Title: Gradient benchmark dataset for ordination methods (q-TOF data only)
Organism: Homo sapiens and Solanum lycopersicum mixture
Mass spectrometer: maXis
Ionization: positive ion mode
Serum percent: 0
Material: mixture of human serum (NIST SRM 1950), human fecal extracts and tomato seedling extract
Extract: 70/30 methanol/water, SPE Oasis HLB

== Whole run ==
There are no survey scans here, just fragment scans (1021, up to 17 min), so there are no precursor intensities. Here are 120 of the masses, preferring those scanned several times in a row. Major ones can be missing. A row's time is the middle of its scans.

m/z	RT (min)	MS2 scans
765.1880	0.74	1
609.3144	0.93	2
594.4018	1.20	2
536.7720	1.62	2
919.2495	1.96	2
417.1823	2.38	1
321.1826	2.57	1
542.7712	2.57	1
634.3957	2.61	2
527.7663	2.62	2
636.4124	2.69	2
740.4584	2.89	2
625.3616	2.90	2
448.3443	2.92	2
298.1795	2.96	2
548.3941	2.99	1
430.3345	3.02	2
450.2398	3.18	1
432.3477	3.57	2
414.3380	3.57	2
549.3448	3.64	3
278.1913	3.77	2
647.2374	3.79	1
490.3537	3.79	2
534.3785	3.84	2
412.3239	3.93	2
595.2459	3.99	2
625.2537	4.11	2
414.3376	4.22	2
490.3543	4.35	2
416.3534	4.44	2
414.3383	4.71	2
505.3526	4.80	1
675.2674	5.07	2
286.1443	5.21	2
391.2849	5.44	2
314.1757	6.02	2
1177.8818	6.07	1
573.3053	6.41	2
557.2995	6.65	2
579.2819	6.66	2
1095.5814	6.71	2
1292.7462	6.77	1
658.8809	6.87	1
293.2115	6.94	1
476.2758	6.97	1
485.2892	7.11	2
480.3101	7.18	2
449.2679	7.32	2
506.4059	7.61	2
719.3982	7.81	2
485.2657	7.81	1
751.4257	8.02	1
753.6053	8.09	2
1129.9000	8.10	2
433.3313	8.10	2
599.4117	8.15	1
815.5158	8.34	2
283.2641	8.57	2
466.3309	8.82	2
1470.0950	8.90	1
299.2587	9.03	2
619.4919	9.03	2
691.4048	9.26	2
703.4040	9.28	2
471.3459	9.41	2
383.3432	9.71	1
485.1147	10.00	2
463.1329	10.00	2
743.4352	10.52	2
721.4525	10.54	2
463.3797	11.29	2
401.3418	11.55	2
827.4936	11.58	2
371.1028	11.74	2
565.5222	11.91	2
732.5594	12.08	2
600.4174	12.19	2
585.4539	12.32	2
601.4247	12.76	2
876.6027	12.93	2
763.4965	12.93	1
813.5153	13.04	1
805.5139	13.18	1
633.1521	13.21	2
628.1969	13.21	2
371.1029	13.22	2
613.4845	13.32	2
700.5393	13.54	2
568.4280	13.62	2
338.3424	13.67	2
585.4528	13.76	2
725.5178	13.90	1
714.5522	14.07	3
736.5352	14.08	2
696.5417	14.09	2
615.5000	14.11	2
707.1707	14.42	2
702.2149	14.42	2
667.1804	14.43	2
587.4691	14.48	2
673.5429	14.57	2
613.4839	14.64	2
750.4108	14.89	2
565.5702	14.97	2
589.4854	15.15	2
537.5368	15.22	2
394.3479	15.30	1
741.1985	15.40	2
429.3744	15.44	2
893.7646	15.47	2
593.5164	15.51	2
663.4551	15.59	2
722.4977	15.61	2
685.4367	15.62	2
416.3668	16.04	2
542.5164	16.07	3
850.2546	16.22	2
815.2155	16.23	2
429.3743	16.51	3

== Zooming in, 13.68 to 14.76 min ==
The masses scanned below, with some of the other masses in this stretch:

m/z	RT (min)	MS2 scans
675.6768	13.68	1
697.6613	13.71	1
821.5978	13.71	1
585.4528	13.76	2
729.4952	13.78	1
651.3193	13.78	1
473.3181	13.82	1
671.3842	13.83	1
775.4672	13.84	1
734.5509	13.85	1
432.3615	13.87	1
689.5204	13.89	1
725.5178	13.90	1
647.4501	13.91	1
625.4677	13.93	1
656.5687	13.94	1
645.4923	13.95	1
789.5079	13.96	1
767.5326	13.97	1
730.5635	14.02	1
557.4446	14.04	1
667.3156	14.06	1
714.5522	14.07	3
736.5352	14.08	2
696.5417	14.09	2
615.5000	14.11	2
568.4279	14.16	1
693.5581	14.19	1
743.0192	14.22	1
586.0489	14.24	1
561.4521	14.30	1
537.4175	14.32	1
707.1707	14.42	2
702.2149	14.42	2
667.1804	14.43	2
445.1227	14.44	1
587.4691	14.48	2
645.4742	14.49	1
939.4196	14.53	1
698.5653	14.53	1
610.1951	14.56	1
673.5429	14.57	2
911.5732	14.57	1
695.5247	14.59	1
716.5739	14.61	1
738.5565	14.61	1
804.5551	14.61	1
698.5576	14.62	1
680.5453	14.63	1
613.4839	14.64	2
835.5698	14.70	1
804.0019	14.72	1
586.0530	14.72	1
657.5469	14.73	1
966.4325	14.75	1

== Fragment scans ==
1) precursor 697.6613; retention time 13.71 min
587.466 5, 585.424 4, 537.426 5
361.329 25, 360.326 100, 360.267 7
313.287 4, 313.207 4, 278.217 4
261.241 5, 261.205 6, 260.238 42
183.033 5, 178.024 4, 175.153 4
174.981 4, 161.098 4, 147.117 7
The ion is C44H86N2NaO2+. Another ion of the same compound would help confirm this.
Fragment ions: m/z 147.117 C11H15+; m/z 260.238 C18H30N+; m/z 360.326 C24H42NO+

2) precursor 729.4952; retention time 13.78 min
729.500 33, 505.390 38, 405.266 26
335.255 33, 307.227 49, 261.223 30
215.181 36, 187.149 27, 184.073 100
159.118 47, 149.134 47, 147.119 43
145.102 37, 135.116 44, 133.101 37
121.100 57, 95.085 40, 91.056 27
By mass alone: 159.118 C12H15+, 145.102 C11H13+, 133.101 C10H13+, 95.085 C7H11+.

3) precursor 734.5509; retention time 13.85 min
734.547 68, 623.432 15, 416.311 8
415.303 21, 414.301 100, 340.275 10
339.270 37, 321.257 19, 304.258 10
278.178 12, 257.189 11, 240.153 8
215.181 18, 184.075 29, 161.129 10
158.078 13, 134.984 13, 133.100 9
By mass alone: 161.129 C7H17N2O2+.

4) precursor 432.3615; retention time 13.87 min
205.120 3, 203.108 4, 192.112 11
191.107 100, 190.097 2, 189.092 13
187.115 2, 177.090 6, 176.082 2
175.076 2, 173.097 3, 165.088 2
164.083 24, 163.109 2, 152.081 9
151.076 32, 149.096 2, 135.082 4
By mass alone: 151.076 C9H11O2+. Ranked ion formulas (unconfirmed): C24H51NO3P+, score 0.11.

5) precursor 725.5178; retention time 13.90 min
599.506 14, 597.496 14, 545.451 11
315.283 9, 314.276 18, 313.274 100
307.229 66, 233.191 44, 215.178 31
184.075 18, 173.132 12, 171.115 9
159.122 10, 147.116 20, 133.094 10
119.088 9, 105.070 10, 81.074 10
Mass differences fit C6H12O6 to 545.451. By mass alone: 173.132 C13H17+, 105.070 C8H9+.

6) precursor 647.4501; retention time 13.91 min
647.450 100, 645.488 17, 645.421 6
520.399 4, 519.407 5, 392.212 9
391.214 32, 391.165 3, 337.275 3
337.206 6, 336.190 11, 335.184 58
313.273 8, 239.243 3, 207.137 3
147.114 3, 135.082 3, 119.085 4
C36H64NaO8+; most likely C36H64O8 as [M+Na]+. No structure assigned. A better scan would help confirm this.
Fragment ions: m/z 119.085 C9H11+; m/z 207.137 C13H19O2+; m/z 313.273 C19H37O3+; m/z 337.275 C21H37O3+; m/z 647.450 precursor

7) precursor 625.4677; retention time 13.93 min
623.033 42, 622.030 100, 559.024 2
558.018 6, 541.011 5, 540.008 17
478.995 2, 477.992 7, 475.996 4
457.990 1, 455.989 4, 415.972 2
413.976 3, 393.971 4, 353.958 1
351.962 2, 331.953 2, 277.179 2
Comes out with scan 6, and the two masses fit one molecule, C36H64O8, as [M+Na]+ there and [M+H]+ here. So this ion is probably C36H65O8+.

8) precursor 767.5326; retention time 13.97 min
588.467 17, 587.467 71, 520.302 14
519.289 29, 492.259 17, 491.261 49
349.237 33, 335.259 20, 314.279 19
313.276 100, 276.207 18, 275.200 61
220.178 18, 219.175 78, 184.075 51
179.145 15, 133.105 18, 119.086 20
Mass differences fit C6H12O6 to 587.467. By mass alone: 119.086 C9H11+.

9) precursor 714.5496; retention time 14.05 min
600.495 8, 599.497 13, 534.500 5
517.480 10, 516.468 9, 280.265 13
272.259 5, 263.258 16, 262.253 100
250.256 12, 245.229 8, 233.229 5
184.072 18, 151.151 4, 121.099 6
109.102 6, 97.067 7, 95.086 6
Tentatively the lipid HexCer 34:2;O3 (C40H75NO9, [M+H]+). A better scan would help confirm this.
Fragment ions: m/z 95.086 C7H11+; m/z 109.102 C8H13+; m/z 262.253 C18H32N+; m/z 272.259 C16H34NO2+

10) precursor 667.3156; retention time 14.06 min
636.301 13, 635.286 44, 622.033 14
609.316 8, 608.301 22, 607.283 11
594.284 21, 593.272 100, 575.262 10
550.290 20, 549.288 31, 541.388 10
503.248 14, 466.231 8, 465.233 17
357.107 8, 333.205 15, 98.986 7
C38H43N4O7+; most likely C38H42N4O7 as [M+H]+. No structure assigned.

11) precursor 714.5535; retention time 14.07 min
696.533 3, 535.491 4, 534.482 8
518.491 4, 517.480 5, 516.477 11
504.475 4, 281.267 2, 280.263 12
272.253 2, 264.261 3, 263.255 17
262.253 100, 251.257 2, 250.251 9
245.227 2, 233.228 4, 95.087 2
C40H76NO9+; most likely C40H75NO9 as [M+H]+. No structure assigned.
Fragment ions: m/z 262.253 C18H32N+; m/z 280.263 C18H34NO+; m/z 516.477 C34H62NO2+

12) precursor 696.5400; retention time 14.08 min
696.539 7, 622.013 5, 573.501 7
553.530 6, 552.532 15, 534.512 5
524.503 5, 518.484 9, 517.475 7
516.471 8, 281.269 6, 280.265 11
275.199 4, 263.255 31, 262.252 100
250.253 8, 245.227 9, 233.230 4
Appears at about the same time as scan 9, and together they fit one molecule, C40H75NO9, as [M+H]+ there and [M+H-H2O]+ here. The ion is then C40H74NO8+.
Fragment ions: m/z 245.227 C18H29+; m/z 250.253 C17H32N+; m/z 262.252 C18H32N+; m/z 517.475 C38H61+; m/z 524.503 C33H66NO3+; m/z 696.539 precursor

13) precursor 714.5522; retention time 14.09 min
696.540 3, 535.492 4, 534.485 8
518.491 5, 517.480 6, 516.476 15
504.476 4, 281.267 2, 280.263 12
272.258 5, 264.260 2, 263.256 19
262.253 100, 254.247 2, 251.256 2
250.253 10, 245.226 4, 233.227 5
C40H76NO9+; most likely C40H75NO9 as [M+H]+. No structure assigned.
Fragment ions: m/z 233.227 C17H29+; m/z 245.226 C18H29+; m/z 250.253 C17H32N+; m/z 262.253 C18H32N+; m/z 272.258 C16H34NO2+; m/z 280.263 C18H34NO+; m/z 516.476 C34H62NO2+

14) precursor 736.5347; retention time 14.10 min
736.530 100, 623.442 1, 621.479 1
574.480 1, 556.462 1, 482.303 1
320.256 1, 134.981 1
Elutes with scan 9, and together they fit one molecule, C40H75NO9, as [M+H]+ there and [M+Na]+ here. Tentatively the lipid HexCer 34:2;O3 (C40H75NO9, [M+Na]+).
Fragment ions: m/z 320.256 C18H35NNaO2+; m/z 574.480 C34H65NNaO4+; m/z 736.530 precursor

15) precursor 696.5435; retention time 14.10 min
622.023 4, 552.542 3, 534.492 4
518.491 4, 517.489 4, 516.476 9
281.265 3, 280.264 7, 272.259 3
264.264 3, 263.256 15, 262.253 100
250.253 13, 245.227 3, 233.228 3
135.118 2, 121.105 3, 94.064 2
Elutes with scan 9, and the two masses fit one molecule, C40H75NO9, as [M+H]+ there and [M+H-H2O]+ here. So this ion is probably C40H74NO8+.
Fragment ions: m/z 250.253 C17H32N+; m/z 262.253 C18H32N+; m/z 280.264 C18H34NO+; m/z 516.476 C34H62NO2+

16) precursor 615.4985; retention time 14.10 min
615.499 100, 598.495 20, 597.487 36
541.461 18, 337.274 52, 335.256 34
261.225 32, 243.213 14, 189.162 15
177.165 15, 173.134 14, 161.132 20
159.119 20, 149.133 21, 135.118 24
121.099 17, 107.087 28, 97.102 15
The ion is C39H67O5+. A better scan would help confirm this.

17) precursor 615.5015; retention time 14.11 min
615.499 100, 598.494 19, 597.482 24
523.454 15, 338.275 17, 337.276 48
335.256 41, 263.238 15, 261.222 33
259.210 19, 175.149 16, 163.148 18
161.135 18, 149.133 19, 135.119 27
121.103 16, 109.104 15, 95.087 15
The ion is C39H67O5+. A better scan would help confirm this.

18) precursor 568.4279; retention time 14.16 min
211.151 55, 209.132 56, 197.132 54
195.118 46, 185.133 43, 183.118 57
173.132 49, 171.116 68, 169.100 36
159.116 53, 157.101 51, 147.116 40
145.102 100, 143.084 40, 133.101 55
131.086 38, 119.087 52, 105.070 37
By mass alone: 173.132 C13H17+, 159.116 C12H15+, 157.101 C12H13+, 147.116 C11H15+, 133.101 C10H13+, 131.086 C10H11+, 105.070 C8H9+.

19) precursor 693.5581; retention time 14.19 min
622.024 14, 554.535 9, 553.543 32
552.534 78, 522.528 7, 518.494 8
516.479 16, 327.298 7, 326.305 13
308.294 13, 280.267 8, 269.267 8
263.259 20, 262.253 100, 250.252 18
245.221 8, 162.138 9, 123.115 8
Probably PE-Cer 35:0;O3, C37H77N2O7P, as [M+H]+. A better scan would help confirm this.
Fragment ions: m/z 250.252 C17H32N+; m/z 262.253 C18H32N+; m/z 308.294 C20H38NO+; m/z 326.305 C20H40NO2+; m/z 516.479 C34H62NO2+; m/z 518.494 C34H64NO2+; m/z 552.534 C35H70NO3+

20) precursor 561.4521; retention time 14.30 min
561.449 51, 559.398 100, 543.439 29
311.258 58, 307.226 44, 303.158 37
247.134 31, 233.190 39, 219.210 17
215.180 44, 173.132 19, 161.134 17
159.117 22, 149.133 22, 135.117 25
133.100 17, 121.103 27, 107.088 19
The ion is C35H61O5+.
Fragment ions: m/z 135.117 C10H15+; m/z 149.133 C11H17+; m/z 159.117 C12H15+; m/z 173.132 C13H17+; m/z 215.180 C16H23+; m/z 219.210 C16H27+; m/z 233.190 C16H25O+; m/z 247.134 C15H19O3+; m/z 303.158 C18H23O4+; m/z 307.226 C19H31O3+; m/z 311.258 C19H35O3+; m/z 543.439 C35H59O4+ loss of H2O; m/z 561.449 precursor

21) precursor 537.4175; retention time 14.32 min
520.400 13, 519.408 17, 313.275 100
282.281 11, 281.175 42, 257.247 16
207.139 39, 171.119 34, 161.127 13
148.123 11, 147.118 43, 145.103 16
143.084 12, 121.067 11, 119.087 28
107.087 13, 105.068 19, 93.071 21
Ion formula probably C32H57O6+.
Fragment ions: m/z 93.071 C7H9+; m/z 147.118 C11H15+; m/z 207.139 C13H19O2+; m/z 257.247 C16H33O2+; m/z 281.175 C16H25O4+; m/z 313.275 C19H37O3+

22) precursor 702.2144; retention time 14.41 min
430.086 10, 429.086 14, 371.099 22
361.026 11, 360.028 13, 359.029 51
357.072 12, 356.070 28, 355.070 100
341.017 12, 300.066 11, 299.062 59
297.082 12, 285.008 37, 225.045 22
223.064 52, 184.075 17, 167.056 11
Reads as siloxane background ion.

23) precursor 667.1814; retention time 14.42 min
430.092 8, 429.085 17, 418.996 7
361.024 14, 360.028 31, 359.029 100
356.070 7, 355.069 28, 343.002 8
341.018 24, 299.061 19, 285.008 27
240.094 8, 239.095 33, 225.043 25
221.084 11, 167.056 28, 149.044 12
Reads as siloxane background ion.

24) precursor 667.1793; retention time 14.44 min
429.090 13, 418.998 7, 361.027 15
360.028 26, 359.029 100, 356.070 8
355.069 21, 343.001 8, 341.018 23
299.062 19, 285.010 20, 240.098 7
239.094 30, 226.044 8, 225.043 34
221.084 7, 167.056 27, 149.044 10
Reads as siloxane background ion.

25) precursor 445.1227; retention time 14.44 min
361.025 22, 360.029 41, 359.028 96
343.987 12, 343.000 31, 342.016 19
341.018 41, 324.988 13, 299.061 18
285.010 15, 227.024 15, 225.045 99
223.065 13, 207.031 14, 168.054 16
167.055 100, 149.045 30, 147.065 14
Reads as siloxane background ion.

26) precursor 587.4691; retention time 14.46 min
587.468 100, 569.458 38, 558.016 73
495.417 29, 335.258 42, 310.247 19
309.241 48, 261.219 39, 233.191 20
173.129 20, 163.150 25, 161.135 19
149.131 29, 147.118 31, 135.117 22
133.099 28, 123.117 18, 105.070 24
The ion is C37H63O5+.

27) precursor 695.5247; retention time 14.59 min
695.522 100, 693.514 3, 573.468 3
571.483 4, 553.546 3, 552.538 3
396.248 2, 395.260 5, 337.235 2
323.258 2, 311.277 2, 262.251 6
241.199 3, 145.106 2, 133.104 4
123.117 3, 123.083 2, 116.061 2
Ion formula probably C42H72NaO6+.

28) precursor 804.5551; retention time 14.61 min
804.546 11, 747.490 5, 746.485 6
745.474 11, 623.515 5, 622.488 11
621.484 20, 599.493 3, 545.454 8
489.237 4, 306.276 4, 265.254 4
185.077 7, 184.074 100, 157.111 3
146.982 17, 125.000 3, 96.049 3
Lipid PC 38:7 (C46H78NO8P, [M+H]+); chains and positions are not fixed.
Fragment ions: m/z 184.074 C5H15NO4P+; m/z 621.484 C34H70O7P+; m/z 623.515 C38H72O4P+; m/z 804.546 precursor

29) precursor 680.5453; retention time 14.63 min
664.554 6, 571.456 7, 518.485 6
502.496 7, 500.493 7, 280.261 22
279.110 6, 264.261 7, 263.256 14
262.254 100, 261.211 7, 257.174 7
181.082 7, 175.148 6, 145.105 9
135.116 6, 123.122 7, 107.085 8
Probably HexCer 34:2;O2, C40H75NO8, as [M+H-H2O]+.
Fragment ions: m/z 175.148 C13H19+; m/z 257.174 C14H25O4+; m/z 262.254 C18H32N+; m/z 571.456 C33H63O7+

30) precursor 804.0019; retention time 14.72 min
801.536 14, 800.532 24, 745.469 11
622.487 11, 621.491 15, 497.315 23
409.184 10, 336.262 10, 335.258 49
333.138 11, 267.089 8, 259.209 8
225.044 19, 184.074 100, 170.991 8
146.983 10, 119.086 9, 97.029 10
By mass alone: 119.086 C9H11+.

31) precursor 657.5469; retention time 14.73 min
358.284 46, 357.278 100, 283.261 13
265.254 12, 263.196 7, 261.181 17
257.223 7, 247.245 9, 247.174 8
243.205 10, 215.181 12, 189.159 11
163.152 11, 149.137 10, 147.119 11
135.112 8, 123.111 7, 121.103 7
The ion is C42H73O5+. A better scan would help confirm this.

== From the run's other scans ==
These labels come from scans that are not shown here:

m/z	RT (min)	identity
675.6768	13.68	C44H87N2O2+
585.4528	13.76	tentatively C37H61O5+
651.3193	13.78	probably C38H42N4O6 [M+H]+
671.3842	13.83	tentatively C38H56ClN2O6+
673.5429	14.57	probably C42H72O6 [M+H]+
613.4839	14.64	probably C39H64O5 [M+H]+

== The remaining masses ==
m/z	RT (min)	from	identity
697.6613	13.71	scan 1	probably C44H86N2NaO2+
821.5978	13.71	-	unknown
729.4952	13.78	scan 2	unknown
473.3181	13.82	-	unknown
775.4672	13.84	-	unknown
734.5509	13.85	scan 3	unknown
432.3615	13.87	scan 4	unknown
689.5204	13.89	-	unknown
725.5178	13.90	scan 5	unknown
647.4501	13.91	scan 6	probably C36H64O8 [M+Na]+
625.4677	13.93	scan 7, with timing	probably [M+H]+ of the molecule that gives 647.4501 (C36H64O8)
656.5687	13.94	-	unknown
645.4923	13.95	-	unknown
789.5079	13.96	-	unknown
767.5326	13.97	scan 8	unknown
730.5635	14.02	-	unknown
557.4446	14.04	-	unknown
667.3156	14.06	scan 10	probably C38H42N4O7 [M+H]+
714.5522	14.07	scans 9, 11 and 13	tentatively HexCer 34:2;O3, C40H75NO9 [M+H]+
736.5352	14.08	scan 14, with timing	probably [M+Na]+ of the molecule that gives 714.5522 (tentatively HexCer 34:2;O3)
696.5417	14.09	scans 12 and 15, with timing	probably [M+H-H2O]+ of the molecule that gives 714.5522 (tentatively HexCer 34:2;O3)
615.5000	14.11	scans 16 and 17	probably C39H67O5+
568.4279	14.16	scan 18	unknown
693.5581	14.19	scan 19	likely PE-Cer 35:0;O3, C37H77N2O7P [M+H]+
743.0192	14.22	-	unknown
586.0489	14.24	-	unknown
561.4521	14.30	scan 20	C35H61O5+
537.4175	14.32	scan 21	tentatively C32H57O6+
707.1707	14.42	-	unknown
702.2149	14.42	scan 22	probably a siloxane background ion
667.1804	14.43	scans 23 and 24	probably a siloxane background ion
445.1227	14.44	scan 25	probably a siloxane background ion
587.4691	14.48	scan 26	probably C37H63O5+
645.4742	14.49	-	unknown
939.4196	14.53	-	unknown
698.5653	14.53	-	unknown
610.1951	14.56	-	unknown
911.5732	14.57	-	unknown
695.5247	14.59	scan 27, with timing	probably [M+Na]+ of the molecule that gives 673.5429 (C42H72O6)
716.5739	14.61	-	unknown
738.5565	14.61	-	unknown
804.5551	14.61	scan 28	PC 38:7, C46H78NO8P [M+H]+
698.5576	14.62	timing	probably [M+H]+ of the molecule that gives 680.5453 (likely HexCer 34:2;O2)
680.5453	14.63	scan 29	likely HexCer 34:2;O2, C40H75NO8 [M+H-H2O]+
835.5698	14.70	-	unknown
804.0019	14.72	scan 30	unknown
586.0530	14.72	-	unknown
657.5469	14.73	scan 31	probably C42H73O5+
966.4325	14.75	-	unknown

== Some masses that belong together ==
- At 13.91 min, 2 masses probably come from one molecule, C36H64O8: 647.4501 [M+Na]+ and 625.4677 [M+H]+.
- At 14.07 min, 3 masses probably come from one molecule, tentatively HexCer 34:2;O3 (C40H75NO9): 714.5522 [M+H]+, 736.5352 [M+Na]+ and 696.5417 [M+H-H2O]+.
- At 14.57 min, 2 masses probably come from one molecule, C42H72O6: 673.5429 [M+H]+ and 695.5247 [M+Na]+.
- At 14.63 min, 2 masses probably come from one molecule, likely HexCer 34:2;O2 (C40H75NO8): 680.5453 [M+H-H2O]+ and 698.5576 [M+H]+.